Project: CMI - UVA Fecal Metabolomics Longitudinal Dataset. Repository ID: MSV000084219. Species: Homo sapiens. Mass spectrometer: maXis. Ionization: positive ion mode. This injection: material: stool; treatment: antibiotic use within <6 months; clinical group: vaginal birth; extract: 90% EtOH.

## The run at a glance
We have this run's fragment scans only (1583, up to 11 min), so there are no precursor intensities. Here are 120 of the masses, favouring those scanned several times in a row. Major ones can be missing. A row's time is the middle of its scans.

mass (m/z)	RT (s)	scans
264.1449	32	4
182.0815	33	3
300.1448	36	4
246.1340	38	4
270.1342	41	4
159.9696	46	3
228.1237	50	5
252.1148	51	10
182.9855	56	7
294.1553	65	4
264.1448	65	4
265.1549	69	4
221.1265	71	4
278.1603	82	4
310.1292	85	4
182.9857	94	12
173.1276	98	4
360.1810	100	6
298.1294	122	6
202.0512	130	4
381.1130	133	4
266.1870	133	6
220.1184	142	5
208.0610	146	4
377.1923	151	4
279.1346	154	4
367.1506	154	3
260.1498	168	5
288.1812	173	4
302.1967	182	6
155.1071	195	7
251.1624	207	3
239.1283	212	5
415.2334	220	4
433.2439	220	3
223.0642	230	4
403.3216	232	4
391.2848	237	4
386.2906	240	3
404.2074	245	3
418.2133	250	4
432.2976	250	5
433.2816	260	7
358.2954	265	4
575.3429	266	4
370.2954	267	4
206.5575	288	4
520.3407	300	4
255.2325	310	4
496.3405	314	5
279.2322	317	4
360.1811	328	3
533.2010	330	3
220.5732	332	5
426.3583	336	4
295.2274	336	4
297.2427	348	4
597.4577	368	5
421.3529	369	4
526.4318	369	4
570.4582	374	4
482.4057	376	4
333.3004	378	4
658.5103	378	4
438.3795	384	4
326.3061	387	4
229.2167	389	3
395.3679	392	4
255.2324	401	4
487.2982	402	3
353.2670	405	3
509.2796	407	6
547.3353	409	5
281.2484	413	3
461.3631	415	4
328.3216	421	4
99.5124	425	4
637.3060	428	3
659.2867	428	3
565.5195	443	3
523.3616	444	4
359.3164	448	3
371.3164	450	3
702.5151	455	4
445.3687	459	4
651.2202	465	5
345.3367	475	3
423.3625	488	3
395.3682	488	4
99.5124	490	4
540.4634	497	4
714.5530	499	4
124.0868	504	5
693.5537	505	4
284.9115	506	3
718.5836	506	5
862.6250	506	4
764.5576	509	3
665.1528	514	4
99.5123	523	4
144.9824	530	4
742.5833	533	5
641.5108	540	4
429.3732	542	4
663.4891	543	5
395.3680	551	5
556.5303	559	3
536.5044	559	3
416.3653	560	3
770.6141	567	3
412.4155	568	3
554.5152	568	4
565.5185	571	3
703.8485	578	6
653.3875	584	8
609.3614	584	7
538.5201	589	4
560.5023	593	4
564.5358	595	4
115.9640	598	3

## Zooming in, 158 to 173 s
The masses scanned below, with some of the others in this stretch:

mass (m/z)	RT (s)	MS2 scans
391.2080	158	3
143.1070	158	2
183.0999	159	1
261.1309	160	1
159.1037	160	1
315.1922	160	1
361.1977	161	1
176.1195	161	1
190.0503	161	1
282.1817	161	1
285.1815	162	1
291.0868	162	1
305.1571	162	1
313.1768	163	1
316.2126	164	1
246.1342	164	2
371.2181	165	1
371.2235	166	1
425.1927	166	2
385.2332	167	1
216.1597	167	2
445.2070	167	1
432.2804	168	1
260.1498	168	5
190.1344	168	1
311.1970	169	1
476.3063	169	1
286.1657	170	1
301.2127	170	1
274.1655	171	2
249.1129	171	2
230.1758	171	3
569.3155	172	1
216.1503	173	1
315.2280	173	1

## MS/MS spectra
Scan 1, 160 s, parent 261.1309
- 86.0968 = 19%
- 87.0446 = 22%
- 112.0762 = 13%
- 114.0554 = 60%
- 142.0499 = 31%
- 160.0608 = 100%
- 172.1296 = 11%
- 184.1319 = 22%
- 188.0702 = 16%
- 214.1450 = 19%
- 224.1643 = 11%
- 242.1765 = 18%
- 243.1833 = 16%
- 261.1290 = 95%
Small ions: 114.0554 C5H8NO2+, 112.0762 C6H10NO+, 86.0968 C5H12N+. No confident formula. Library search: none.

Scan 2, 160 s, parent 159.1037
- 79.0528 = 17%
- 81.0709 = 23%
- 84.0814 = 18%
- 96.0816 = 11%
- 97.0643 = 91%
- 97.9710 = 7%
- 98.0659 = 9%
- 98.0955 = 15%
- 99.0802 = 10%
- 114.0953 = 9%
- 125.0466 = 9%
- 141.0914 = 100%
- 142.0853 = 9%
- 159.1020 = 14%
Small ions: 141.0914 C8H13O2+, 84.0814 C5H10N+. No confident formula. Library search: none.

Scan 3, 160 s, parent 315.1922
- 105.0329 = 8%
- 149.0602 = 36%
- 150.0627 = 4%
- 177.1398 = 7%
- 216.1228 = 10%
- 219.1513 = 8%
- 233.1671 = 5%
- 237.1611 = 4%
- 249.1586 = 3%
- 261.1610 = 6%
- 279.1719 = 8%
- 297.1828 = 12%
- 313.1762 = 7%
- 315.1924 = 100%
Ion C15H27N2O5+, likely [M+H]+ of C15H26N2O5; structure open. This scan alone may not settle the call.
Assigned peaks: 315.1924: C15H27N2O5+ precursor; 261.1610: C15H21N2O2+ (3 H2O lost); 216.1228: C10H18NO4+ (C5H9NO lost); 149.0602: C9H9O2+; 105.0329: C7H5O+

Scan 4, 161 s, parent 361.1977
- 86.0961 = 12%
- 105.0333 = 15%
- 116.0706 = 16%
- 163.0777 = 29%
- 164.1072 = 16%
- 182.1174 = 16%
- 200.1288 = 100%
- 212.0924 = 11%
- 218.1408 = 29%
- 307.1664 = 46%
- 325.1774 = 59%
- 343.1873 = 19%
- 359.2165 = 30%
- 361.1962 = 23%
Ion C16H29N2O7+, likely [M+H]+ of C16H28N2O7; structure open.
Assigned peaks: 361.1962: C16H29N2O7+ precursor; 343.1873: C16H27N2O6+ (H2O lost); 325.1774: C16H25N2O5+ (2 H2O lost); 307.1664: C16H23N2O4+ (3 H2O lost); 218.1408: C13H18N2O+•; 212.0924: C10H14NO4+; 200.1288: C10H18NO3+; 182.1174: C10H16NO2+; 164.1072: C10H14NO+; 116.0706: C5H10NO2+; 105.0333: C7H5O+; 86.0961: C5H12N+

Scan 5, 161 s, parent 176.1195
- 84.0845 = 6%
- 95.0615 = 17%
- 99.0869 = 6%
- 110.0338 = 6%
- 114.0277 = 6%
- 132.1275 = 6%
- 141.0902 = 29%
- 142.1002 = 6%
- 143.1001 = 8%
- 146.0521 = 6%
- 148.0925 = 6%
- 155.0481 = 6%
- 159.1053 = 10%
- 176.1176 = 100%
No confident formula. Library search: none.

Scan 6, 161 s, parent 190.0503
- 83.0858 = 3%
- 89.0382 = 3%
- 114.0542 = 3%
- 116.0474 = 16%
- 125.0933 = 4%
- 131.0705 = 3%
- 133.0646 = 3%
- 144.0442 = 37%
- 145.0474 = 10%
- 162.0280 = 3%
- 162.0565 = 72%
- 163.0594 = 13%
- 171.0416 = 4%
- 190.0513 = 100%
The ion is C10H8NO3+. This scan alone may not settle the call.

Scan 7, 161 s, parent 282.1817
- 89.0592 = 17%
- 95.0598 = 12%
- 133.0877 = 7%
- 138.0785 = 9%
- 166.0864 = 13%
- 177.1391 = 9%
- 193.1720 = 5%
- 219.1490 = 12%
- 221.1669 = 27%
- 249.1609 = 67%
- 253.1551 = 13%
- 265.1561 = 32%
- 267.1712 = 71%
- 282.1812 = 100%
Tentative composition C14H24N3O3+.

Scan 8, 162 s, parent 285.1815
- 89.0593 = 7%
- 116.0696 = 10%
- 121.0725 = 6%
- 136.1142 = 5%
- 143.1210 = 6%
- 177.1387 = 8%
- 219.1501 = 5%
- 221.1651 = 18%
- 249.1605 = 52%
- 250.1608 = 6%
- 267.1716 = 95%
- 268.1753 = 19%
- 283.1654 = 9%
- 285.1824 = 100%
Ion C14H25N2O4+, likely [M+H]+ of C14H24N2O4; structure open.
Assigned peaks: 285.1824: C14H25N2O4+ precursor; 267.1716: C14H23N2O3+ (H2O lost); 249.1605: C14H21N2O2+ (2 H2O lost); 221.1651: C13H21N2O+ (CH2O2 + H2O lost); 219.1501: C13H19N2O+; 177.1387: C11H17N2+

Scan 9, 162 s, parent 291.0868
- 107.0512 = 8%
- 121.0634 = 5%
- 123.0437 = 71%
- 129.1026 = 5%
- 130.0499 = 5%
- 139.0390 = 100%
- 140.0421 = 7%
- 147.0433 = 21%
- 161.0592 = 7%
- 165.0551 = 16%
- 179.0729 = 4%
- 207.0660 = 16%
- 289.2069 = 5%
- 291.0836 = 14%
[M+H]+ of C15H14O6, probably epicatechin, Oc1cc(O)c2c(c1)OC(c1ccc(O)c(O)c1)C(O)C2. Class: Flavonoids.
Structure candidates for C15H14O6 [M+H]+, most likely first: 80% epicatechin, Oc1cc(O)c2c(c1)OC(c1ccc(O)c(O)c1)C(O)C2; 20% something else
Assigned peaks: 291.0836: C15H15O6+ precursor; 207.0660: C11H11O4+ (C4H4O2 lost); 165.0551: C9H9O3+; 161.0592: C10H9O2+; 147.0433: C9H7O2+; 139.0390: C7H7O3+; 123.0437: C7H7O2+

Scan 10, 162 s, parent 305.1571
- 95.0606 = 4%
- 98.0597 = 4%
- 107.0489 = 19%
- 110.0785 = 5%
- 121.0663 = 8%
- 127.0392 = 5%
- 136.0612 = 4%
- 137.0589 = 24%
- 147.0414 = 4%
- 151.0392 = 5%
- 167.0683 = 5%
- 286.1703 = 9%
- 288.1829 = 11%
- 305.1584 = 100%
Small ions: 95.0606 C5H7N2+. No confident formula. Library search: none.

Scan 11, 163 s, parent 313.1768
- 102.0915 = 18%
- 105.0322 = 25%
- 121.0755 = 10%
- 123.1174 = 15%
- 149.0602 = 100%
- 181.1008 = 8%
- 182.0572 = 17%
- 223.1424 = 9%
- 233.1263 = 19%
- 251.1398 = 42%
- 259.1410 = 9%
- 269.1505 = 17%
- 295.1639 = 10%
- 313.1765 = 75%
Ranked ion formulas (unconfirmed): C15H25N2O5+, score 0.83. If right, neutral C15H24N2O5, [M+H]+. If C15H25N2O5+: assigned ions: 269.1505 C13H21N2O4+, 251.1398 C13H19N2O3+, 181.1008 C14H13+, 149.0602 C9H9O2+, 123.1174 C9H15+, 121.0755 C7H9N2+, 102.0915 C5H12NO+. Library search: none.

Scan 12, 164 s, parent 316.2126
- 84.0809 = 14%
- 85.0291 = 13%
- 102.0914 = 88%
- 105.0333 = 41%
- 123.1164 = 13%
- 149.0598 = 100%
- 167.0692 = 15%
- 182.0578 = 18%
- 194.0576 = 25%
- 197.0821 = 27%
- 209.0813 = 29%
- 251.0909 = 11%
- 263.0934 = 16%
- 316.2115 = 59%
The ion is C16H30NO5+. This scan alone may not settle the call.
Assigned peaks: 316.2115: C16H30NO5+ precursor; 149.0598: C9H9O2+; 123.1164: C9H15+; 105.0333: C7H5O+; 102.0914: C5H12NO+; 85.0291: C4H5O2+; 84.0809: C5H10N+

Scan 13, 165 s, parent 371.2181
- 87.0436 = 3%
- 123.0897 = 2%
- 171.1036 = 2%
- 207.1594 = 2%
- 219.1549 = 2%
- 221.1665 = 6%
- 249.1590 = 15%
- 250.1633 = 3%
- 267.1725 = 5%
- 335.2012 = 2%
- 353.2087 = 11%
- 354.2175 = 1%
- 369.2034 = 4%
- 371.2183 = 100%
Tentative composition C18H31N2O6+. This scan alone may not settle the call.

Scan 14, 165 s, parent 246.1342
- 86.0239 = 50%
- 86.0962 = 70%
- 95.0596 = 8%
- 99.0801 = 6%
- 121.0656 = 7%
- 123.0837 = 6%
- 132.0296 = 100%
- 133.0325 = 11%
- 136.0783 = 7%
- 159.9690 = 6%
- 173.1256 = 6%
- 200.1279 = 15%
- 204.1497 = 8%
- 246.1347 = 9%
Ion C11H20NO5+, likely [M+H]+ of C11H19NO5; structure open. Class: Carboxylic acids and derivatives.
Structure candidates for C11H19NO5 [M+H]+, most likely first: 20% CCCCCC(=O)CC(NCC(=O)O)C(=O)O (in silico); 80% something else
Assigned peaks: 246.1347: C11H20NO5+ precursor; 200.1279: C10H18NO3+ (CH2O2 lost); 132.0296: C4H6NO4+; 121.0656: C8H9O+; 99.0801: C6H11O+; 86.0962: C5H12N+; 86.0239: C3H4NO2+

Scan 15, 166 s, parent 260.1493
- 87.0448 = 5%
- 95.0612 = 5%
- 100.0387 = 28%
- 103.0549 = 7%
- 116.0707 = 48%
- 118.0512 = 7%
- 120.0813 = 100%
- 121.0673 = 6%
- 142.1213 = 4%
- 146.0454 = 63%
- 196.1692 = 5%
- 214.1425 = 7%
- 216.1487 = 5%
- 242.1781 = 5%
Ion C12H22NO5+, likely [M+H]+ of C12H21NO5; structure open. Class: Carboxylic acids and derivatives.
Assigned peaks: 146.0454: C5H8NO4+; 120.0813: C8H10N+; 116.0707: C5H10NO2+; 103.0549: C8H7+; 100.0387: C4H6NO2+; 87.0448: C4H7O2+

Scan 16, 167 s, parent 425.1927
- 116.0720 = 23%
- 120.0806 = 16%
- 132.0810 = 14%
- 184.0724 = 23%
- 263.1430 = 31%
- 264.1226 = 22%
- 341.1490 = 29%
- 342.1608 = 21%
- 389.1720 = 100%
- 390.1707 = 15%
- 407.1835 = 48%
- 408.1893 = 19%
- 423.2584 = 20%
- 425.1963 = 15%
Ion C20H29N2O8+, likely [M+H]+ of C20H28N2O8; structure open. Class: Carboxylic acids and derivatives. This scan alone may not settle the call.
Structure candidates for C20H28N2O8 [M+H]+, most likely first: 16% O=C(CNC(Cc1ccccc1)C(=O)N1CCCC1C(=O)O)C(O)C(O)C(O)CO (in silico); 3% O=C(O)C1CCCN1C(=O)C(Cc1ccccc1)NCC1(O)OC(CO)C(O)C1O (in silico); 81% something else
Assigned peaks: 425.1963: C20H29N2O8+ precursor; 389.1720: C20H25N2O6+ (2 H2O lost); 341.1490: C19H21N2O4+; 264.1226: C14H18NO4+; 263.1430: C19H19O+; 132.0810: C9H10N+; 120.0806: C8H10N+

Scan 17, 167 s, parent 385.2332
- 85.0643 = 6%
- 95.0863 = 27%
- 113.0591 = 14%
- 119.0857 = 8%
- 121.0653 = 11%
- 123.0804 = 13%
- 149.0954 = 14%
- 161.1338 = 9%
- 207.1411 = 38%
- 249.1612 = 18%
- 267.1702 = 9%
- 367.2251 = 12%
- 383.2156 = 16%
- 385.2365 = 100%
Small ions: 123.0804 C8H11O+, 121.0653 C8H9O+, 119.0857 C9H11+, 95.0863 C7H11+. No confident formula. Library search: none.

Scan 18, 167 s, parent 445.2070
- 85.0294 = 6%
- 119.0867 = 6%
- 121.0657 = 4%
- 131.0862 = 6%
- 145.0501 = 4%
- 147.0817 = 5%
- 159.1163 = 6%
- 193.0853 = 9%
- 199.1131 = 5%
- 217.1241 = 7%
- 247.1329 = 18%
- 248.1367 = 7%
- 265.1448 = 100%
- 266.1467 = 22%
Tentatively dihydrophaseic acid 4-O-glucoside, CC(C=CC1(O)C2(C)COC1(C)CC(OC1OC(CO)C(O)C(O)C1O)C2)=CC(=O)O or a related isomer (C21H32O10, [M+H]+). Class: Prenol lipids.
Assigned peaks: 265.1448: C15H21O4+; 247.1329: C15H19O3+; 193.0853: C11H13O3+; 159.1163: C12H15+; 145.0501: C6H9O4+; 131.0862: C10H11+; 121.0657: C8H9O+; 85.0294: C4H5O2+

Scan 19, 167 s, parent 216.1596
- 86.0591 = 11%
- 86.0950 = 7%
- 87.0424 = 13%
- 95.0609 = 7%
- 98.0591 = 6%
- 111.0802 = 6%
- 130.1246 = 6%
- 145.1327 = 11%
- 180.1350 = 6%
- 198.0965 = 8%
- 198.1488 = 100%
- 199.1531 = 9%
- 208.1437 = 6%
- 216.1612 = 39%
The ion is C11H22NO3+.
Assigned peaks: 216.1612: C11H22NO3+ precursor; 198.1488: C11H20NO2+ (H2O lost); 111.0802: C7H11O+

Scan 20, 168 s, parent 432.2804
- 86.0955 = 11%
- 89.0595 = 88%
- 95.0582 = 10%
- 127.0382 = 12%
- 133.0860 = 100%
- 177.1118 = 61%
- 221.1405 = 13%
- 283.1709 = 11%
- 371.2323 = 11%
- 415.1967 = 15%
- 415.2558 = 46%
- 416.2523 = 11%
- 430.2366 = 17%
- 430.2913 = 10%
Tentative composition C18H42NO10+.
Assigned peaks: 415.2558: C18H39O10+ (NH3 lost); 221.1405: C13H19NO2+•; 177.1118: C8H17O4+; 133.0860: C6H13O3+; 127.0382: C6H7O3+; 89.0595: C4H9O2+; 86.0955: C5H12N+

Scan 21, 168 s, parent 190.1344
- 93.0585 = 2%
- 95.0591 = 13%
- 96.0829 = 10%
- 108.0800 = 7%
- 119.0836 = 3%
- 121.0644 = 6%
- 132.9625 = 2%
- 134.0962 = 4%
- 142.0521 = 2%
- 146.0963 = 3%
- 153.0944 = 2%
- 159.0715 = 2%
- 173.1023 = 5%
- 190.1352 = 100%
The ion is C11H16N3+. This scan alone may not settle the call.

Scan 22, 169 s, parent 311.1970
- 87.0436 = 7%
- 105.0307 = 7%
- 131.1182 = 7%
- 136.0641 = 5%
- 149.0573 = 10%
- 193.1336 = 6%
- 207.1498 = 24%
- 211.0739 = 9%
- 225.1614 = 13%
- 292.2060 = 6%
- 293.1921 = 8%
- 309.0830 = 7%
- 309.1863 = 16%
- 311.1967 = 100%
Tentative composition C16H27N2O4+.

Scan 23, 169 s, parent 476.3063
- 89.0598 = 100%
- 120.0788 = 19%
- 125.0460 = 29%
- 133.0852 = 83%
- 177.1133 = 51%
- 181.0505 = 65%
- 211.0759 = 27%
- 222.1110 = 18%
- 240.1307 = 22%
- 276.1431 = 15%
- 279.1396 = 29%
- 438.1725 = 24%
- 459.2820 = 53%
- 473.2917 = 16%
[M+NH4]+ of C20H42O11, probably decaethylene glycol, OCCOCCOCCOCCOCCOCCOCCOCCOCCOCCO.
Structure candidates for C20H42O11 [M+NH4]+, most likely first: 83% decaethylene glycol, OCCOCCOCCOCCOCCOCCOCCOCCOCCOCCO; 17% something else
Assigned peaks: 459.2820: C20H43O11+ (NH3 lost); 211.0759: C14H11O2+; 181.0505: C9H9O4+; 133.0852: C6H13O3+ (*CCOCCOCCO); 89.0598: C4H9O2+ (*CCOCCO)

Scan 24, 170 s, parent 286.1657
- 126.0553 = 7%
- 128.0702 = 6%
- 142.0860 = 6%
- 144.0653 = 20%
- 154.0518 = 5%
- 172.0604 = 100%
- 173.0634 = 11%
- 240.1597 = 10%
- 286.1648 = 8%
Ion C14H24NO5+, likely [M+H]+ of C14H23NO5; structure open. Class: Carboxylic acids and derivatives.
Assigned peaks: 240.1597: C13H22NO3+ (CH2O2 lost); 172.0604: C7H10NO4+; 144.0653: C6H10NO3+; 142.0860: C7H12NO2+; 128.0702: C6H10NO2+; 126.0553: C6H8NO2+

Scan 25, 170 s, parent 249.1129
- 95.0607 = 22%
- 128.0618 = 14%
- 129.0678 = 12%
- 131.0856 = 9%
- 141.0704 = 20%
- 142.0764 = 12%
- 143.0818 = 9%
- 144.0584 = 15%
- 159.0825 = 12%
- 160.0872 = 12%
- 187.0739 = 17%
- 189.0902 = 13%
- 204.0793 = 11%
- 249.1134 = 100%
Tentative composition C14H17O4+. Possibly formed in the source.

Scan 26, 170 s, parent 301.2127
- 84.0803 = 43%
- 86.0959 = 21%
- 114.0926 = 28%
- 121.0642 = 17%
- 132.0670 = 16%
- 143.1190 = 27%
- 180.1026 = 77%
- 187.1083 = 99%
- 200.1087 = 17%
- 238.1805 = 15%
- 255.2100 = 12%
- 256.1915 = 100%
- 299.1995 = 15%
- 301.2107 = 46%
Ion C15H29N2O4+, likely [M+H]+ of C15H28N2O4; structure open.
Assigned peaks: 301.2107: C15H29N2O4+ precursor; 256.1915: C14H26NO3+ (CH3NO lost); 238.1805: C14H24NO2+ (CH5NO2 lost); 187.1083: C8H15N2O3+; 143.1190: C7H15N2O+; 121.0642: C8H9O+; 86.0959: C5H12N+; 84.0803: C5H10N+

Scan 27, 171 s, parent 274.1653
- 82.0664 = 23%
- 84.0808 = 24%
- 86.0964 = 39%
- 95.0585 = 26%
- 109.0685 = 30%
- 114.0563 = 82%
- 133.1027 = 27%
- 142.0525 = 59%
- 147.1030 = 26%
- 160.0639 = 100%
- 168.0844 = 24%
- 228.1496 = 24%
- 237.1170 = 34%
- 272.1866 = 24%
Tentative composition C13H24NO5+. This scan alone may not settle the call. Some main peaks are unassigned, so the spectrum may be mixed.

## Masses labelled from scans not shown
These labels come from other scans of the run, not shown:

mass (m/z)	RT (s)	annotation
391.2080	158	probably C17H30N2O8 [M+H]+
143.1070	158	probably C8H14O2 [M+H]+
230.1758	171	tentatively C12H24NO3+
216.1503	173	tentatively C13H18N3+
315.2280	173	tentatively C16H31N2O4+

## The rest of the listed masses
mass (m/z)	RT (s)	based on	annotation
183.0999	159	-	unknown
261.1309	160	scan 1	unknown
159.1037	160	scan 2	unknown
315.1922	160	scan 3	probably C15H26N2O5 [M+H]+
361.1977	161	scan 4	probably C16H28N2O7 [M+H]+
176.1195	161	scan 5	unknown
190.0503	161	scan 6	probably C10H8NO3+
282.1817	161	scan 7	tentatively C14H24N3O3+
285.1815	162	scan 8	probably C14H24N2O4 [M+H]+
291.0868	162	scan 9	likely epicatechin, C15H14O6 [M+H]+
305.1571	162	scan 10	unknown
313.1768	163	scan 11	unknown
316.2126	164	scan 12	probably C16H30NO5+
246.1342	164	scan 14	probably C11H19NO5 [M+H]+
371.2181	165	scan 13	tentatively C18H31N2O6+
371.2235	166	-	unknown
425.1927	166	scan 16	probably C20H28N2O8 [M+H]+
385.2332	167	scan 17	unknown
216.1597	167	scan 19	C11H22NO3+
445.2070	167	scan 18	tentatively dihydrophaseic acid 4-O-glucoside or an isomer, C21H32O10 [M+H]+
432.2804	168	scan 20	tentatively C18H42NO10+
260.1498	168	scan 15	probably C12H21NO5 [M+H]+
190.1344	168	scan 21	probably C11H16N3+
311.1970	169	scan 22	tentatively C16H27N2O4+
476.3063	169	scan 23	likely decaethylene glycol, C20H42O11 [M+NH4]+, usually a lab contaminant
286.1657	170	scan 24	probably C14H23NO5 [M+H]+
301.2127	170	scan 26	probably C15H28N2O4 [M+H]+
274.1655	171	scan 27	tentatively C13H24NO5+ (the spectrum may be mixed)
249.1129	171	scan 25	tentatively C14H17O4+
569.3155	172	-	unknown